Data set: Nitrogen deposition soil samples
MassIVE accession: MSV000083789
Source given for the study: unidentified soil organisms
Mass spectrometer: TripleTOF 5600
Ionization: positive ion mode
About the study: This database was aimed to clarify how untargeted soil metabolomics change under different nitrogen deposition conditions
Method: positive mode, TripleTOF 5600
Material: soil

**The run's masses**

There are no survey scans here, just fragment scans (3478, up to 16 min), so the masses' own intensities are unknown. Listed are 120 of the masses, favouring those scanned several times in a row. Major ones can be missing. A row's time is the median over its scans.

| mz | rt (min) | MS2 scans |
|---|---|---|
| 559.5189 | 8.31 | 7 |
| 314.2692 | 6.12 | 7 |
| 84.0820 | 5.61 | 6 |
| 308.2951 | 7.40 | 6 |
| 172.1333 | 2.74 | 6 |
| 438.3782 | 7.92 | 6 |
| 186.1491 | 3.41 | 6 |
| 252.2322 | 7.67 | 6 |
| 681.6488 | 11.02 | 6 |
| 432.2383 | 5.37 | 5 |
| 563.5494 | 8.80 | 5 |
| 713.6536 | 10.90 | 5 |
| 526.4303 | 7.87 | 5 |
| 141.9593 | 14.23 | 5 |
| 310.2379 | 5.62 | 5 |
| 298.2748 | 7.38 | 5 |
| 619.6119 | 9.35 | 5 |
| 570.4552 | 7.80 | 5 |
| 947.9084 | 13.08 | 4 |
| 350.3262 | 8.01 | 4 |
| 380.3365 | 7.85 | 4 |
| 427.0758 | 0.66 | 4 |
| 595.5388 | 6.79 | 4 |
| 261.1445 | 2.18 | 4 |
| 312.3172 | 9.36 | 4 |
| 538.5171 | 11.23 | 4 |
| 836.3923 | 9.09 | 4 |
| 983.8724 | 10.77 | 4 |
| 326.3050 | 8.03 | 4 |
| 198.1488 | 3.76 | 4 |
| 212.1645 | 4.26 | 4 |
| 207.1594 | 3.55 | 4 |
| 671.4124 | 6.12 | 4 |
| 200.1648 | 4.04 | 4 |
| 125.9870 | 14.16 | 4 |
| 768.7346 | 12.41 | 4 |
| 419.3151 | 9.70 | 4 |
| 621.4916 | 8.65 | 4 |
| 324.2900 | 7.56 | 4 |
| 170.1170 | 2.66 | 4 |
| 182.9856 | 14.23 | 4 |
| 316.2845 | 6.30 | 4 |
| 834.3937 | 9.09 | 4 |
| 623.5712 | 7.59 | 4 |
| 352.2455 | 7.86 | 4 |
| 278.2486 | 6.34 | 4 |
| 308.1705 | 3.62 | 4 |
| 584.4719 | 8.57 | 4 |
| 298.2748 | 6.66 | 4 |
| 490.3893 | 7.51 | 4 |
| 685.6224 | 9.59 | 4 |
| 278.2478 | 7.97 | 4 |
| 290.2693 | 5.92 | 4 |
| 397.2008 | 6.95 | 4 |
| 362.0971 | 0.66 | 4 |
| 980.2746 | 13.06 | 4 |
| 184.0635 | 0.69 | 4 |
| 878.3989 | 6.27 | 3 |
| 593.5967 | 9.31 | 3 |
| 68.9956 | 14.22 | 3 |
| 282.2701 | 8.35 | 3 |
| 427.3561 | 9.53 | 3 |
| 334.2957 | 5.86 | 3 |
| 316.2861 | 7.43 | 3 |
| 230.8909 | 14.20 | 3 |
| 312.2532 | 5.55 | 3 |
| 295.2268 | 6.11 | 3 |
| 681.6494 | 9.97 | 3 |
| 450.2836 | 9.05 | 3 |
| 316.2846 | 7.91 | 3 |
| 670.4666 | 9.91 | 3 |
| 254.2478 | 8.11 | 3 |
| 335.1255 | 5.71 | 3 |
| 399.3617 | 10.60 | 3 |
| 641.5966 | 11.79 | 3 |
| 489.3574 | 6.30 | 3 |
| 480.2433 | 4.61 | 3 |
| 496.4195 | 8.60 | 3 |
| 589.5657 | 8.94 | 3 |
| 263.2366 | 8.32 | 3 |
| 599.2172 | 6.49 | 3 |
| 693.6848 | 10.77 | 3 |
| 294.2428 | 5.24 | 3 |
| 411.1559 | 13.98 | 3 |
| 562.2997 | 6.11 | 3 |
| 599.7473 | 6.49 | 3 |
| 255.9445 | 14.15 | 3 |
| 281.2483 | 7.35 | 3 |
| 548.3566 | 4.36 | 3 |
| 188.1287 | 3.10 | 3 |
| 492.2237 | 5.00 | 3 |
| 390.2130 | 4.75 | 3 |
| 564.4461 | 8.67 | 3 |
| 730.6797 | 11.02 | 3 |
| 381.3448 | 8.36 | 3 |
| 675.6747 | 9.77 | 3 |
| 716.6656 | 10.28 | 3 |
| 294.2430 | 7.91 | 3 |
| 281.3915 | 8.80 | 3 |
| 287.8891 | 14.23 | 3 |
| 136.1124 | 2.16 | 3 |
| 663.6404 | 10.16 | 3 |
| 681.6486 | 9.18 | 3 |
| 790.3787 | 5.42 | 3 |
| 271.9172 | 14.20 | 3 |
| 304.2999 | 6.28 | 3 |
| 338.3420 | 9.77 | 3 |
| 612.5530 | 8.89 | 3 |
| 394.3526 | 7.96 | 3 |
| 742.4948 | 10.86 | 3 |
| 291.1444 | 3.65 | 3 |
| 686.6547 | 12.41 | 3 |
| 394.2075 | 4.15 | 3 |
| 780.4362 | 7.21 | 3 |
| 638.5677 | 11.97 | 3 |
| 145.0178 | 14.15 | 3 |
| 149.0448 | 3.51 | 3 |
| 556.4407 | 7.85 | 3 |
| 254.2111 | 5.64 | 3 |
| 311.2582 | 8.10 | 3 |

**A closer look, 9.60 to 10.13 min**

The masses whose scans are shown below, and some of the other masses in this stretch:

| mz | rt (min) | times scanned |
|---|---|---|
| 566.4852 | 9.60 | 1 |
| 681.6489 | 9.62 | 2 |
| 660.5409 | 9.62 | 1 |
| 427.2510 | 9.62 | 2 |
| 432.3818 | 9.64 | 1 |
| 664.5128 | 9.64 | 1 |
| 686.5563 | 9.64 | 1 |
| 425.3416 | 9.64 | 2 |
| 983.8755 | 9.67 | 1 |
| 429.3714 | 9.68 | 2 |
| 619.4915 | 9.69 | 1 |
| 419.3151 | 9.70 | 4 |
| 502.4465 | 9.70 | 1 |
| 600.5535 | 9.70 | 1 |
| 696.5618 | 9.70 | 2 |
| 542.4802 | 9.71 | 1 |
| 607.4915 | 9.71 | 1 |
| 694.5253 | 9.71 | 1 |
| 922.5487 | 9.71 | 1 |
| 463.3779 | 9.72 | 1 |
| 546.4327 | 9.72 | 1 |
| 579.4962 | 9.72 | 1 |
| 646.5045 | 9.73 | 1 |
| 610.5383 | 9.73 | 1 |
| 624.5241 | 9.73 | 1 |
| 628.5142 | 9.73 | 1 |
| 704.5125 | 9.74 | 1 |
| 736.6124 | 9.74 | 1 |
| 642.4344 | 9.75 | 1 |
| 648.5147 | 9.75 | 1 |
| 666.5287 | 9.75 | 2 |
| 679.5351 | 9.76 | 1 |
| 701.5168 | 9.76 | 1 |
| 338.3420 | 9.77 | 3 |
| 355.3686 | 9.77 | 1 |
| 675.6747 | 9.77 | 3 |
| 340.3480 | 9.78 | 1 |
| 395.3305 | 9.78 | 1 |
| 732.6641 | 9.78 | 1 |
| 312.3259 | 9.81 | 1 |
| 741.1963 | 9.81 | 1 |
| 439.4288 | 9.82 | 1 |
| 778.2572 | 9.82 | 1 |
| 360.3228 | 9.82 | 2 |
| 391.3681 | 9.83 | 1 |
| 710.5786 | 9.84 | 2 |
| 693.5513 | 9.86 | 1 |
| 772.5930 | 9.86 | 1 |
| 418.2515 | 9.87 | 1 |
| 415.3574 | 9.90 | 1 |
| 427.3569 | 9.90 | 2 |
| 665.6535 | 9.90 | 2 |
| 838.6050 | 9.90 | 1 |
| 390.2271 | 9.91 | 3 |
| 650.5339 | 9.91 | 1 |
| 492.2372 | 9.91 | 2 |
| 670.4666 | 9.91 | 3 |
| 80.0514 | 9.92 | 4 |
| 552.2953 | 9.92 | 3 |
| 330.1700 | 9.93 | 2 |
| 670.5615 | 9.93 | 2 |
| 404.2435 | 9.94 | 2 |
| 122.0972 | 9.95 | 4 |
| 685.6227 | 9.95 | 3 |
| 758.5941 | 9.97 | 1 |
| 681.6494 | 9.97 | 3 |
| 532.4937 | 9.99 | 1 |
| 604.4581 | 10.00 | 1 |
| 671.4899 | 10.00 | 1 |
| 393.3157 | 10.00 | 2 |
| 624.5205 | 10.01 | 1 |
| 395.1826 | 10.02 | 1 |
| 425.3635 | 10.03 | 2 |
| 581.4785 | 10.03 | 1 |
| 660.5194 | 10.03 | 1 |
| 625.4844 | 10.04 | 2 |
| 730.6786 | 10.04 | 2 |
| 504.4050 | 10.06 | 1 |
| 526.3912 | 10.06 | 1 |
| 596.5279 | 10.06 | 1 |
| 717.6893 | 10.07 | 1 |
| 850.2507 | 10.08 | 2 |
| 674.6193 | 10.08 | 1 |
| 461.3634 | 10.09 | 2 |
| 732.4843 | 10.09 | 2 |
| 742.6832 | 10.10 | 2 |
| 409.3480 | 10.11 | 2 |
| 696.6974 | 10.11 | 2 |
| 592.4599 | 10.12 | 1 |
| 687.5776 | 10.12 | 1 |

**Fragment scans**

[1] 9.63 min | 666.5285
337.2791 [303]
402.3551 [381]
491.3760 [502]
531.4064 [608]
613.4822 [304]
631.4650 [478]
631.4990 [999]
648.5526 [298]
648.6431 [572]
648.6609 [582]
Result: Tentative composition C39H72NO7+. A better scan would help confirm this.
Assigned peaks: m/z 631.4990 C39H67O6+ loss of H2O + NH3 | m/z 613.4822 C39H65O5+ loss of 2 H2O + NH3 | m/z 491.3760 C30H51O5+ | m/z 402.3551 C23H48NO4+

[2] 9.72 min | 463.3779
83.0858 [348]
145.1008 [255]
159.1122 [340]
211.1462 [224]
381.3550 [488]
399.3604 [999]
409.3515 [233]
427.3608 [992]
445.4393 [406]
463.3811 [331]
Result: Tentative composition C29H51O4+.
Assigned peaks: m/z 463.3811 precursor | m/z 427.3608 C29H47O2+ loss of 2 H2O | m/z 399.3604 C28H47O+ loss of CH2O2 + H2O | m/z 381.3550 C28H45+ | m/z 211.1462 C16H19+ | m/z 145.1008 C11H13+ | m/z 83.0858 C6H11+

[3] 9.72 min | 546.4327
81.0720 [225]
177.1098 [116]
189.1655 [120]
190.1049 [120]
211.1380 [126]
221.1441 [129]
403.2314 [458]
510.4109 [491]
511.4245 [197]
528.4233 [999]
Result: Mass differences fit H2O to 528.4233, 2 H2O to 510.4109.

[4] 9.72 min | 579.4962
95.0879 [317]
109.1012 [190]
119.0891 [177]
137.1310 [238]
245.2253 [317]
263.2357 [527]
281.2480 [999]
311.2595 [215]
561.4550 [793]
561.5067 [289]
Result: No annotation.

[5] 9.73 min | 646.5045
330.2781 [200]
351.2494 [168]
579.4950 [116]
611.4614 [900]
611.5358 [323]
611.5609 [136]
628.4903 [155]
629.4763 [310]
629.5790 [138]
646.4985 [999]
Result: Tentative composition C39H68NO6+. A better scan would help confirm this.
Assigned peaks: m/z 646.4985 precursor | m/z 629.4763 C39H65O6+ loss of NH3 | m/z 628.4903 C39H66NO5+ loss of H2O | m/z 611.4614 C39H63O5+ loss of H2O + NH3 | m/z 579.4950 C36H67O5+ loss of C3HNO | m/z 330.2781 C22H36NO+

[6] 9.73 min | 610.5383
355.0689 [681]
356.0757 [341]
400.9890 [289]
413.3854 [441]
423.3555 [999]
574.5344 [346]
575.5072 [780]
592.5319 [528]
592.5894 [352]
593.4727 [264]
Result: Mass differences fit H2O to 592.5319.

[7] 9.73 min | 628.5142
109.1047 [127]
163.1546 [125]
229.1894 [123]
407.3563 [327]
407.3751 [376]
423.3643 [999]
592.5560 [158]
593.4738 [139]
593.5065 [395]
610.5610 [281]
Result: Mass differences fit H2O + NH3 to 593.4738. Low-mass fragments fit 163.1546 C6H19N4O+.

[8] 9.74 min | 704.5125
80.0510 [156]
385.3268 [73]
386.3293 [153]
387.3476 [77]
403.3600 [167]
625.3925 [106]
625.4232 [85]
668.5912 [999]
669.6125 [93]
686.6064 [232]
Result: Low-mass fragments fit 80.0510 C5H6N+.

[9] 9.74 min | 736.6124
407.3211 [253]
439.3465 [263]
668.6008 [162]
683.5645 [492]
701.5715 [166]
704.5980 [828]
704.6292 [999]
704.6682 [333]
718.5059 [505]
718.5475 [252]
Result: Mass differences fit H2O + NH3 to 701.5715.

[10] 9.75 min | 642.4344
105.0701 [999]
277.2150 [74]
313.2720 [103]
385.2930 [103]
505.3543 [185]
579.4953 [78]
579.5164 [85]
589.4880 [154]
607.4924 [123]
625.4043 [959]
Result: Mass differences fit NH3 to 625.4043. Formula candidates: C33H60N3O9+, score 0.13.

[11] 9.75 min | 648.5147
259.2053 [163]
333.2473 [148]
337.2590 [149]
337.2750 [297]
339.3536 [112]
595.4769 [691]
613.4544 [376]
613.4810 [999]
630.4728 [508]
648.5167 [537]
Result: Tentative composition C39H70NO6+. A better scan would help confirm this.
Assigned peaks: m/z 648.5167 precursor | m/z 613.4810 C39H65O5+ loss of H2O + NH3 | m/z 595.4769 C39H63O4+ loss of 2 H2O + NH3 | m/z 337.2750 C21H37O3+ | m/z 337.2590 C17H37O6+ | m/z 259.2053 C18H27O+

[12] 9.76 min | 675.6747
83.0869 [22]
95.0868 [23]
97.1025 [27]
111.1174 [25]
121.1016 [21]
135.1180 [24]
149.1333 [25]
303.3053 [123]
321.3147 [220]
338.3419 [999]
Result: The ion is C44H87N2O2+.
Assigned peaks: m/z 338.3419 C22H44NO+ | m/z 321.3147 C22H41O+ | m/z 303.3053 C22H39+

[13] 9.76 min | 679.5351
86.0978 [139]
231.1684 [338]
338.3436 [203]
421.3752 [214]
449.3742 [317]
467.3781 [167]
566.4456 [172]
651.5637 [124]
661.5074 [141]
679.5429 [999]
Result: C38H71N4O6+; most likely C38H70N4O6 as [M+H]+. No structure assigned. A better scan would help confirm this.
Assigned peaks: m/z 679.5429 precursor | m/z 566.4456 C33H60NO6+ | m/z 338.3436 C22H44NO+ | m/z 231.1684 C11H23N2O3+ | m/z 86.0978 C5H12N+

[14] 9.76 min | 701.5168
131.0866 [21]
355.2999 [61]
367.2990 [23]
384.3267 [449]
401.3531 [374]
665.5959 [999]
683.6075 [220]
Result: Comes out with scan 13, and the two masses fit one molecule, C38H70N4O6, as [M+H]+ there and [M+Na]+ here. So this ion is probably C38H70N4NaO6+.

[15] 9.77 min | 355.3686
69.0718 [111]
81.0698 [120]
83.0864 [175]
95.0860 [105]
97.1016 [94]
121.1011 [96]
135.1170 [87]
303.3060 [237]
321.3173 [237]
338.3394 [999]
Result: Tentative composition C22H47N2O+.
Assigned peaks: m/z 338.3394 C22H44NO+ loss of NH3 | m/z 135.1170 C10H15+ | m/z 121.1011 C9H13+ | m/z 97.1016 C7H13+ | m/z 95.0860 C7H11+ | m/z 83.0864 C6H11+ | m/z 81.0698 C6H9+

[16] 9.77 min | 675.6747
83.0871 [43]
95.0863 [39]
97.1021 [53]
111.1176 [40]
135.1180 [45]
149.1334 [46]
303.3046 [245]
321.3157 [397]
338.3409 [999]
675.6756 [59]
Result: The ion is C44H87N2O2+.
Assigned peaks: m/z 675.6756 precursor | m/z 338.3409 C22H44NO+ | m/z 321.3157 C22H41O+ | m/z 303.3046 C22H39+ | m/z 149.1334 C11H17+ | m/z 135.1180 C10H15+ | m/z 111.1176 C8H15+ | m/z 97.1021 C7H13+ | m/z 83.0871 C6H11+

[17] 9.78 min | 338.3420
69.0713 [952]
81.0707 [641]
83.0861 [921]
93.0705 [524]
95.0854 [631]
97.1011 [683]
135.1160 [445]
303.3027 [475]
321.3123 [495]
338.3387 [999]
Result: [M+H]+ of FA 22:1 amide, C22H43NO; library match, given at the level the spectrum supports. The chain is known only by its carbons and double bonds.
Assigned peaks: m/z 338.3387 precursor | m/z 321.3123 C22H41O+ loss of NH3 | m/z 303.3027 C22H39+ loss of H2O + NH3 | m/z 135.1160 C10H15+ | m/z 97.1011 C7H13+ | m/z 95.0854 C7H11+ | m/z 93.0705 C7H9+ | m/z 83.0861 C6H11+ | m/z 81.0707 C6H9+ | m/z 69.0713 C5H9+

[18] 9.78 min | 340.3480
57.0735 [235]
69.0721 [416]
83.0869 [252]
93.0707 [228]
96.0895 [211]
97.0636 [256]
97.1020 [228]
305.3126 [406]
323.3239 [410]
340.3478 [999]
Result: The ion is C22H44NO+. What was isolated is the M+2 isotope of that ion.

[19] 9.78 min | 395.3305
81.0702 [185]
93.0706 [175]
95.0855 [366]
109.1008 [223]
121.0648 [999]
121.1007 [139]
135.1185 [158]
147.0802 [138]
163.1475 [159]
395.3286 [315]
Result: The ion is C28H43O+. Class: Steroids and steroid derivatives.
Assigned peaks: m/z 395.3286 precursor | m/z 163.1475 C12H19+ | m/z 147.0802 C10H11O+ | m/z 135.1185 C10H15+ | m/z 121.1007 C9H13+ | m/z 121.0648 C8H9O+ | m/z 109.1008 C8H13+ | m/z 95.0855 C7H11+ | m/z 93.0706 C7H9+ | m/z 81.0702 C6H9+

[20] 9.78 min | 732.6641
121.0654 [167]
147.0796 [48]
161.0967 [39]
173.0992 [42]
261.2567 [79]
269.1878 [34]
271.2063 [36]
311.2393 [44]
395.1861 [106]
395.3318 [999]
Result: Tentative composition C50H86NO2+.
Ranked candidates for C50H82O2 [M+NH4]+: 0.07 C=C(CCC(C)C1CCC2C3CC=C4CC(OC(=O)CCCCCCCCC=CCC=CCC=CCCCCC)CCC4(C)C3CCC12C)C(C)C (in silico) | 0.03 CCCCCCCC=CC=CC=CCCCCCCCC(=O)OC1CCC2(C)C(=CCC3C2CCC2(C)C(C(C)C=CC(CC)C(C)C)CCC32)C1 | 0.90 none of these
Assigned peaks: m/z 395.3318 C28H43O+ | m/z 311.2393 C22H31O+ | m/z 261.2567 C19H33+ | m/z 147.0796 C10H11O+ | m/z 121.0654 C8H9O+

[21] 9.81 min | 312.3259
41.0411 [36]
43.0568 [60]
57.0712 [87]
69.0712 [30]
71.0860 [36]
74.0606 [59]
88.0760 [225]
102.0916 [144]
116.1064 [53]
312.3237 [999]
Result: The ion is C20H42NO+. Class: Fatty Acyls.
Assigned peaks: m/z 312.3237 precursor | m/z 116.1064 C6H14NO+ | m/z 102.0916 C5H12NO+ | m/z 88.0760 C4H10NO+ | m/z 74.0606 C3H8NO+ | m/z 71.0860 C5H11+ | m/z 69.0712 C5H9+ | m/z 57.0712 C4H9+

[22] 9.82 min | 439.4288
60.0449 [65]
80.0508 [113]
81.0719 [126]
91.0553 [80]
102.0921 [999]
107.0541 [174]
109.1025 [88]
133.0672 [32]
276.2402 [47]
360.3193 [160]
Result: Low-mass fragments fit 109.1025 C8H13+, 80.0508 C5H6N+, 60.0449 C2H6NO+. Formula candidates: C27H55N2O2+, score 0.18.

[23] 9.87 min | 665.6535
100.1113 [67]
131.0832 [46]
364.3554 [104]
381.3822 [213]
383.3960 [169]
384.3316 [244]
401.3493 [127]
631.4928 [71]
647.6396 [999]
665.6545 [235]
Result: C42H85N2O3+; most likely C42H84N2O3 as [M+H]+. No structure assigned. Class: Fatty Acyls.
Ranked candidates for C42H84N2O3 [M+H]+: 0.16 CCCCCCCCCCCCCCCCCC(=O)NCCCCCCNC(=O)CCCCCCCCCCC(O)CCCCCC (in silico) | 0.04 CCCCCCCCCCCCCCCCCC(=O)NCCCCCCNC(=O)CC(O)CCCCCCCCCCCCCCC (in silico) | 0.80 none of these
Assigned peaks: m/z 665.6545 precursor | m/z 647.6396 C42H83N2O2+ loss of H2O | m/z 383.3960 C24H51N2O+ | m/z 381.3822 C24H49N2O+ | m/z 364.3554 C24H46NO+ | m/z 131.0832 C5H11N2O2+ | m/z 100.1113 C6H14N+

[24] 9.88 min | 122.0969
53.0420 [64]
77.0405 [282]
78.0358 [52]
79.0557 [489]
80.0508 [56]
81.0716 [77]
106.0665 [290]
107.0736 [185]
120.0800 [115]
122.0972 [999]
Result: C8H12N+; most likely C8H11N as [M+H]+. No structure assigned.
Ranked candidates for C8H11N [M+H]+: 0.28 2,4,6-Trimethylpyridine, Cc1cc(C)nc(C)c1 | 0.06 2,3,6-trimethylpyridine, Cc1ccc(C)c(C)n1 | 0.04 2,3,5-Trimethylpyridine, Cc1cnc(C)c(C)c1 | 0.62 none of these
Assigned peaks: m/z 122.0972 precursor | m/z 106.0665 C7H8N+ loss of CH4 | m/z 81.0716 C6H9+ loss of C2H3N | m/z 80.0508 C5H6N+ loss of C3H6 | m/z 79.0557 C6H7+ loss of C2H5N

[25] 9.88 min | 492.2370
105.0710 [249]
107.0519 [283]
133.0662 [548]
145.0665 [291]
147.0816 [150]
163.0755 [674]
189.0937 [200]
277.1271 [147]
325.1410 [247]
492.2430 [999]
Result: The ion is C29H34NO6+.
Assigned peaks: m/z 492.2430 precursor | m/z 325.1410 C20H21O4+ | m/z 163.0755 C10H11O2+ | m/z 147.0816 C10H11O+ | m/z 145.0665 C10H9O+ | m/z 133.0662 C9H9O+ | m/z 105.0710 C8H9+

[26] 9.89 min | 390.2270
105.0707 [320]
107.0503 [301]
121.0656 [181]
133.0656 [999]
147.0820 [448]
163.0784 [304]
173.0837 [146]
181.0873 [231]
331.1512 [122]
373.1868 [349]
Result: The ion is C22H32NO5+.
Assigned peaks: m/z 331.1512 C19H23O5+ loss of C3H9N | m/z 181.0873 C10H13O3+ | m/z 147.0820 C10H11O+ | m/z 133.0656 C9H9O+ | m/z 121.0656 C8H9O+ | m/z 107.0503 C7H7O+ | m/z 105.0707 C8H9+

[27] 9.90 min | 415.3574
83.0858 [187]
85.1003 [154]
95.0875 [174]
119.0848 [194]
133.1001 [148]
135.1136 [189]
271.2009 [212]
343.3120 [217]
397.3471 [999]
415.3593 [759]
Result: The ion is C28H47O2+. Class: Steroids and steroid derivatives.
Ranked candidates for C28H46O2 [M+H]+: 0.04 C=C1C(=CC=C2CCCC3(C)C2CCC3C(C)CCC(C)C(C)C)CC(O)CC1O | 0.04 zymosterol intermediate 1a, CC(C)=CCCC(C)C1CCC2C3=C(CCC21C)C1(C)CCC(O)C(CO)C1CC3 | 0.03 CC(C)CCCC(C)C1CCC2C3C(C=O)C=C4CC(O)CCC4(C)C3CCC12C | 0.89 none of these
Assigned peaks: m/z 415.3593 precursor | m/z 397.3471 C28H45O+ loss of H2O | m/z 133.1001 C10H13+ | m/z 119.0848 C9H11+ | m/z 85.1003 C6H13+ | m/z 83.0858 C6H11+

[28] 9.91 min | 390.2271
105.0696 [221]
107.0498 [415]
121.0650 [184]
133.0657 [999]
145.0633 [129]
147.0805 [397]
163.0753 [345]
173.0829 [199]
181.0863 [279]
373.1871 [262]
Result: The ion is C22H32NO5+.
Assigned peaks: m/z 181.0863 C10H13O3+ | m/z 163.0753 C10H11O2+ | m/z 147.0805 C10H11O+ | m/z 145.0633 C10H9O+ | m/z 133.0657 C9H9O+ | m/z 121.0650 C8H9O+ | m/z 107.0498 C7H7O+ | m/z 105.0696 C8H9+

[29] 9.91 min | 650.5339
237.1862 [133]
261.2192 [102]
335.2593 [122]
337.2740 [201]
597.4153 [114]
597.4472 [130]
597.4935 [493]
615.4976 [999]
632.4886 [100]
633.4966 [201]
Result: Mass differences fit H2O + NH3 to 615.4976. Formula candidates: C39H72NO6+, score 0.42.

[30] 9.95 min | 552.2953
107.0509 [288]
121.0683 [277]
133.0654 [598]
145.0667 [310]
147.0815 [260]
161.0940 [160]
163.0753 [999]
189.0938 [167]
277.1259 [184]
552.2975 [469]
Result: Tentative composition C32H42NO7+.
Assigned peaks: m/z 552.2975 precursor | m/z 277.1259 C12H21O7+ | m/z 163.0753 C10H11O2+ | m/z 147.0815 C10H11O+ | m/z 133.0654 C9H9O+

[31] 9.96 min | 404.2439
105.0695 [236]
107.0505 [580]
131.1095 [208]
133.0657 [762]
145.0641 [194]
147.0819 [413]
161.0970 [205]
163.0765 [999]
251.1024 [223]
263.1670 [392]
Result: The ion is C23H34NO5+.
Assigned peaks: m/z 263.1670 C16H23O3+ | m/z 163.0765 C10H11O2+ | m/z 161.0970 C11H13O+ | m/z 147.0819 C10H11O+ | m/z 145.0641 C10H9O+ | m/z 133.0657 C9H9O+ | m/z 107.0505 C7H7O+ | m/z 105.0695 C8H9+

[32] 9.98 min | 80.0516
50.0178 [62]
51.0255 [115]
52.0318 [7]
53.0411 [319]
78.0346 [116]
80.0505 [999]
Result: The ion is C5H6N+.

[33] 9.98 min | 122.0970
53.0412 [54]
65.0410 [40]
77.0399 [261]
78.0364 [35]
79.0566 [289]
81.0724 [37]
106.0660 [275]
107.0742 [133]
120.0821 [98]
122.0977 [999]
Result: Mass differences fit C2H7N to 77.0399.

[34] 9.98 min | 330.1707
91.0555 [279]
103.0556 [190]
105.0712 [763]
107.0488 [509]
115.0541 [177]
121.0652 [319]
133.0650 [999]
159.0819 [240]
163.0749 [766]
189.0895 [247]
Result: Level 3: C19H20O4 | [M+NH4]+ | 2,2`-{Methylenebis[(4,1-phenylene)oxymethylene]}bis(oxirane) or isomer | c1cc(OCC2CO2)ccc1Cc1ccc(OCC2CO2)cc1.
Assigned peaks: m/z 189.0895 C12H13O2+ | m/z 163.0749 C10H11O2+ | m/z 159.0819 C11H11O+ | m/z 133.0650 C9H9O+ | m/z 121.0652 C8H9O+ | m/z 115.0541 C9H7+ | m/z 107.0488 C7H7O+ | m/z 103.0556 C8H7+ | m/z 91.0555 C7H7+

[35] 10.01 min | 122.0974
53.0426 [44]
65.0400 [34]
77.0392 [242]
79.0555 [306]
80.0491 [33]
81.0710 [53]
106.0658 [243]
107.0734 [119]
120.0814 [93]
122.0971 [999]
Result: The ion is C8H12N+. Class: Pyridines and derivatives.
Assigned peaks: m/z 122.0971 precursor | m/z 106.0658 C7H8N+ loss of CH4 | m/z 81.0710 C6H9+ loss of C2H3N | m/z 80.0491 C5H6N+ loss of C3H6 | m/z 79.0555 C6H7+ loss of C2H5N | m/z 77.0392 C6H5+ loss of C2H7N | m/z 65.0400 C5H5+ loss of C3H7N

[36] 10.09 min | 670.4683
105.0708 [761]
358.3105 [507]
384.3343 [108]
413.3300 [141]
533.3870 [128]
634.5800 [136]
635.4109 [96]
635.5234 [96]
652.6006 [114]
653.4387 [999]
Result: Tentative composition C40H64NO7+. A better scan would help confirm this.
Assigned peaks: m/z 653.4387 C40H61O7+ loss of NH3 | m/z 533.3870 C32H53O6+ | m/z 358.3105 C24H40NO+ | m/z 105.0708 C8H9+

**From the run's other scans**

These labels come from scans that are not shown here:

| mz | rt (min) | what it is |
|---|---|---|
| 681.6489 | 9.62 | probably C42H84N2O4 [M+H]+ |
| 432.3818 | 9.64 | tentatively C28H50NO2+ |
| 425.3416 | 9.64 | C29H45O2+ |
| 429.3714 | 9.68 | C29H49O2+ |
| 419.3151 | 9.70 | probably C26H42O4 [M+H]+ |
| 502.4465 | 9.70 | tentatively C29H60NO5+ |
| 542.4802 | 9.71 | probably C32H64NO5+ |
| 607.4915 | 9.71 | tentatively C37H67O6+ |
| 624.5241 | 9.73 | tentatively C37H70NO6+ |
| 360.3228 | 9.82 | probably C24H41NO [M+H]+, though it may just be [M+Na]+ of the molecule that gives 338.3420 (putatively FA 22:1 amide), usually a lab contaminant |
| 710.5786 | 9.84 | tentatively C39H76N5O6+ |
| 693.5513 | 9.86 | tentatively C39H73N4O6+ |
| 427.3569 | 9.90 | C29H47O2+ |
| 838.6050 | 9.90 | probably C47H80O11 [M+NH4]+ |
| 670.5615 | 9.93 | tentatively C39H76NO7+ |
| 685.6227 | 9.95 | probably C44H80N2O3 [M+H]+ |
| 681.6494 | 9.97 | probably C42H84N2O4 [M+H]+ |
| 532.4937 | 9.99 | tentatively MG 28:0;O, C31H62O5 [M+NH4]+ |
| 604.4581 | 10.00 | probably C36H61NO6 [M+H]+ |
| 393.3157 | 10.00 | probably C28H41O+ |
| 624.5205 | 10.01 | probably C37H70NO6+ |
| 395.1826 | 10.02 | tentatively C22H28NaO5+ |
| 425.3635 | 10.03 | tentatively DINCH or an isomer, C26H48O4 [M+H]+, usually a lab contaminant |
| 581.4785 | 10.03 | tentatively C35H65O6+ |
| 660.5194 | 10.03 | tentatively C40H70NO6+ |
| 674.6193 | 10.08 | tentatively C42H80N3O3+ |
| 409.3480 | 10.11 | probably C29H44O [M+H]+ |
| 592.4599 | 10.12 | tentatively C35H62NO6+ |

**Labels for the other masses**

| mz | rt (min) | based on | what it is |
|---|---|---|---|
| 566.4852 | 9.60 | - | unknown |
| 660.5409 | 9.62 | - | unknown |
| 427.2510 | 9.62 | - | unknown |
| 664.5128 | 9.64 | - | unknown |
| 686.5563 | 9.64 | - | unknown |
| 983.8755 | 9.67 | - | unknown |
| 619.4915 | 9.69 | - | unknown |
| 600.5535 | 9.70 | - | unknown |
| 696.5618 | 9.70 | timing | probably [M+NH4]+ of the molecule that gives 679.5351 (C38H70N4O6) |
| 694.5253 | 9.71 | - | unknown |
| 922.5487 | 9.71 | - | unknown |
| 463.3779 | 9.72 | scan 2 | tentatively C29H51O4+ |
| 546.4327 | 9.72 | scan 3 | unknown |
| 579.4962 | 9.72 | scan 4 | unknown |
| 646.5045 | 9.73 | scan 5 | tentatively C39H68NO6+ |
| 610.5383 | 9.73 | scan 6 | unknown |
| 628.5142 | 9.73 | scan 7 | unknown |
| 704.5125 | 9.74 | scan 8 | unknown |
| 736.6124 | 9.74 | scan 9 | unknown |
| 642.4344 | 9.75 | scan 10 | unknown |
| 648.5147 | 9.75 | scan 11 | tentatively C39H70NO6+ |
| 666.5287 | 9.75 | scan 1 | tentatively C39H72NO7+ |
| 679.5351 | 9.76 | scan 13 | probably C38H70N4O6 [M+H]+ |
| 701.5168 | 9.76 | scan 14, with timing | probably [M+Na]+ of the molecule that gives 679.5351 (C38H70N4O6) |
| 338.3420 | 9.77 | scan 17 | putatively FA 22:1 amide, C22H43NO [M+H]+, usually a lab contaminant |
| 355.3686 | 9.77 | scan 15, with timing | probably [M+NH4]+ of the molecule that gives 338.3420 (putatively FA 22:1 amide), usually a lab contaminant |
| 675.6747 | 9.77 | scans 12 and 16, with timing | probably [2M+H]+ of the molecule that gives 338.3420 (putatively FA 22:1 amide), usually a lab contaminant |
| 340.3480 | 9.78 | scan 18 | perhaps an isotope peak of C22H44NO+ |
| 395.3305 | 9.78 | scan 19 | C28H43O+ |
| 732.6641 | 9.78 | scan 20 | tentatively C50H86NO2+ |
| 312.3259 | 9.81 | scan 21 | C20H42NO+ |
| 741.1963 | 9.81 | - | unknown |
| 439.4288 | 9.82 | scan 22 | unknown |
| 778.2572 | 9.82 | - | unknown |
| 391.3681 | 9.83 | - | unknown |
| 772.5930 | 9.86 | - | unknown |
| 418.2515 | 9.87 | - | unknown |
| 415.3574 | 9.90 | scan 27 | C28H47O2+ |
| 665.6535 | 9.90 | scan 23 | probably C42H84N2O3 [M+H]+ |
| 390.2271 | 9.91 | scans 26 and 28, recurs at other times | C22H32NO5+ (perhaps background, or a peak's tail) |
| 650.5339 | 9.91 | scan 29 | unknown |
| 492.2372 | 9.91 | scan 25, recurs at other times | C29H34NO6+ (perhaps background, or a peak's tail) |
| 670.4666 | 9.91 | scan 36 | tentatively C40H64NO7+ |
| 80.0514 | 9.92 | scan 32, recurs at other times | probably C5H6N+ (perhaps background, or a peak's tail) |
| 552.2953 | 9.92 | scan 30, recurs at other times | tentatively C32H42NO7+ (perhaps background, or a peak's tail) |
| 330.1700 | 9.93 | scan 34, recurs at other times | tentatively 2,2`-{Methylenebis[(4,1-phenylene)oxymethylene]}bis(oxirane) or an isomer, C19H20O4 [M+NH4]+, usually a lab contaminant (perhaps background, or a peak's tail) |
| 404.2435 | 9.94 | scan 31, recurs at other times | C23H34NO5+ (perhaps background, or a peak's tail) |
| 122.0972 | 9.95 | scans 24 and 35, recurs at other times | probably C8H11N [M+H]+ (perhaps background, or a peak's tail) |
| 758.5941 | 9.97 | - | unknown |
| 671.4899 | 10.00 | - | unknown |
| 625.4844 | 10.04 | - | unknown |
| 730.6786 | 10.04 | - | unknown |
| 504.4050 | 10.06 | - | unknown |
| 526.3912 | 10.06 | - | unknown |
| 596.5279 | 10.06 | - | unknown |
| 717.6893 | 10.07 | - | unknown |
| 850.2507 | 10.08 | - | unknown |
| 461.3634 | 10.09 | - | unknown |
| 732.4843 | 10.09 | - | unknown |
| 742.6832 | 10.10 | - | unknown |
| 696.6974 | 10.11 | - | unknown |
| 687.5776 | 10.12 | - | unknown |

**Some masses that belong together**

- At 9.76 min, 3 masses probably come from one molecule, C38H70N4O6: 679.5351 [M+H]+, 701.5168 [M+Na]+ and 696.5618 [M+NH4]+.
- At 9.77 min, 3 masses probably come from one molecule, putatively FA 22:1 amide (C22H43NO), usually a lab contaminant: 338.3420 [M+H]+, 355.3686 [M+NH4]+ and 675.6747 [2M+H]+.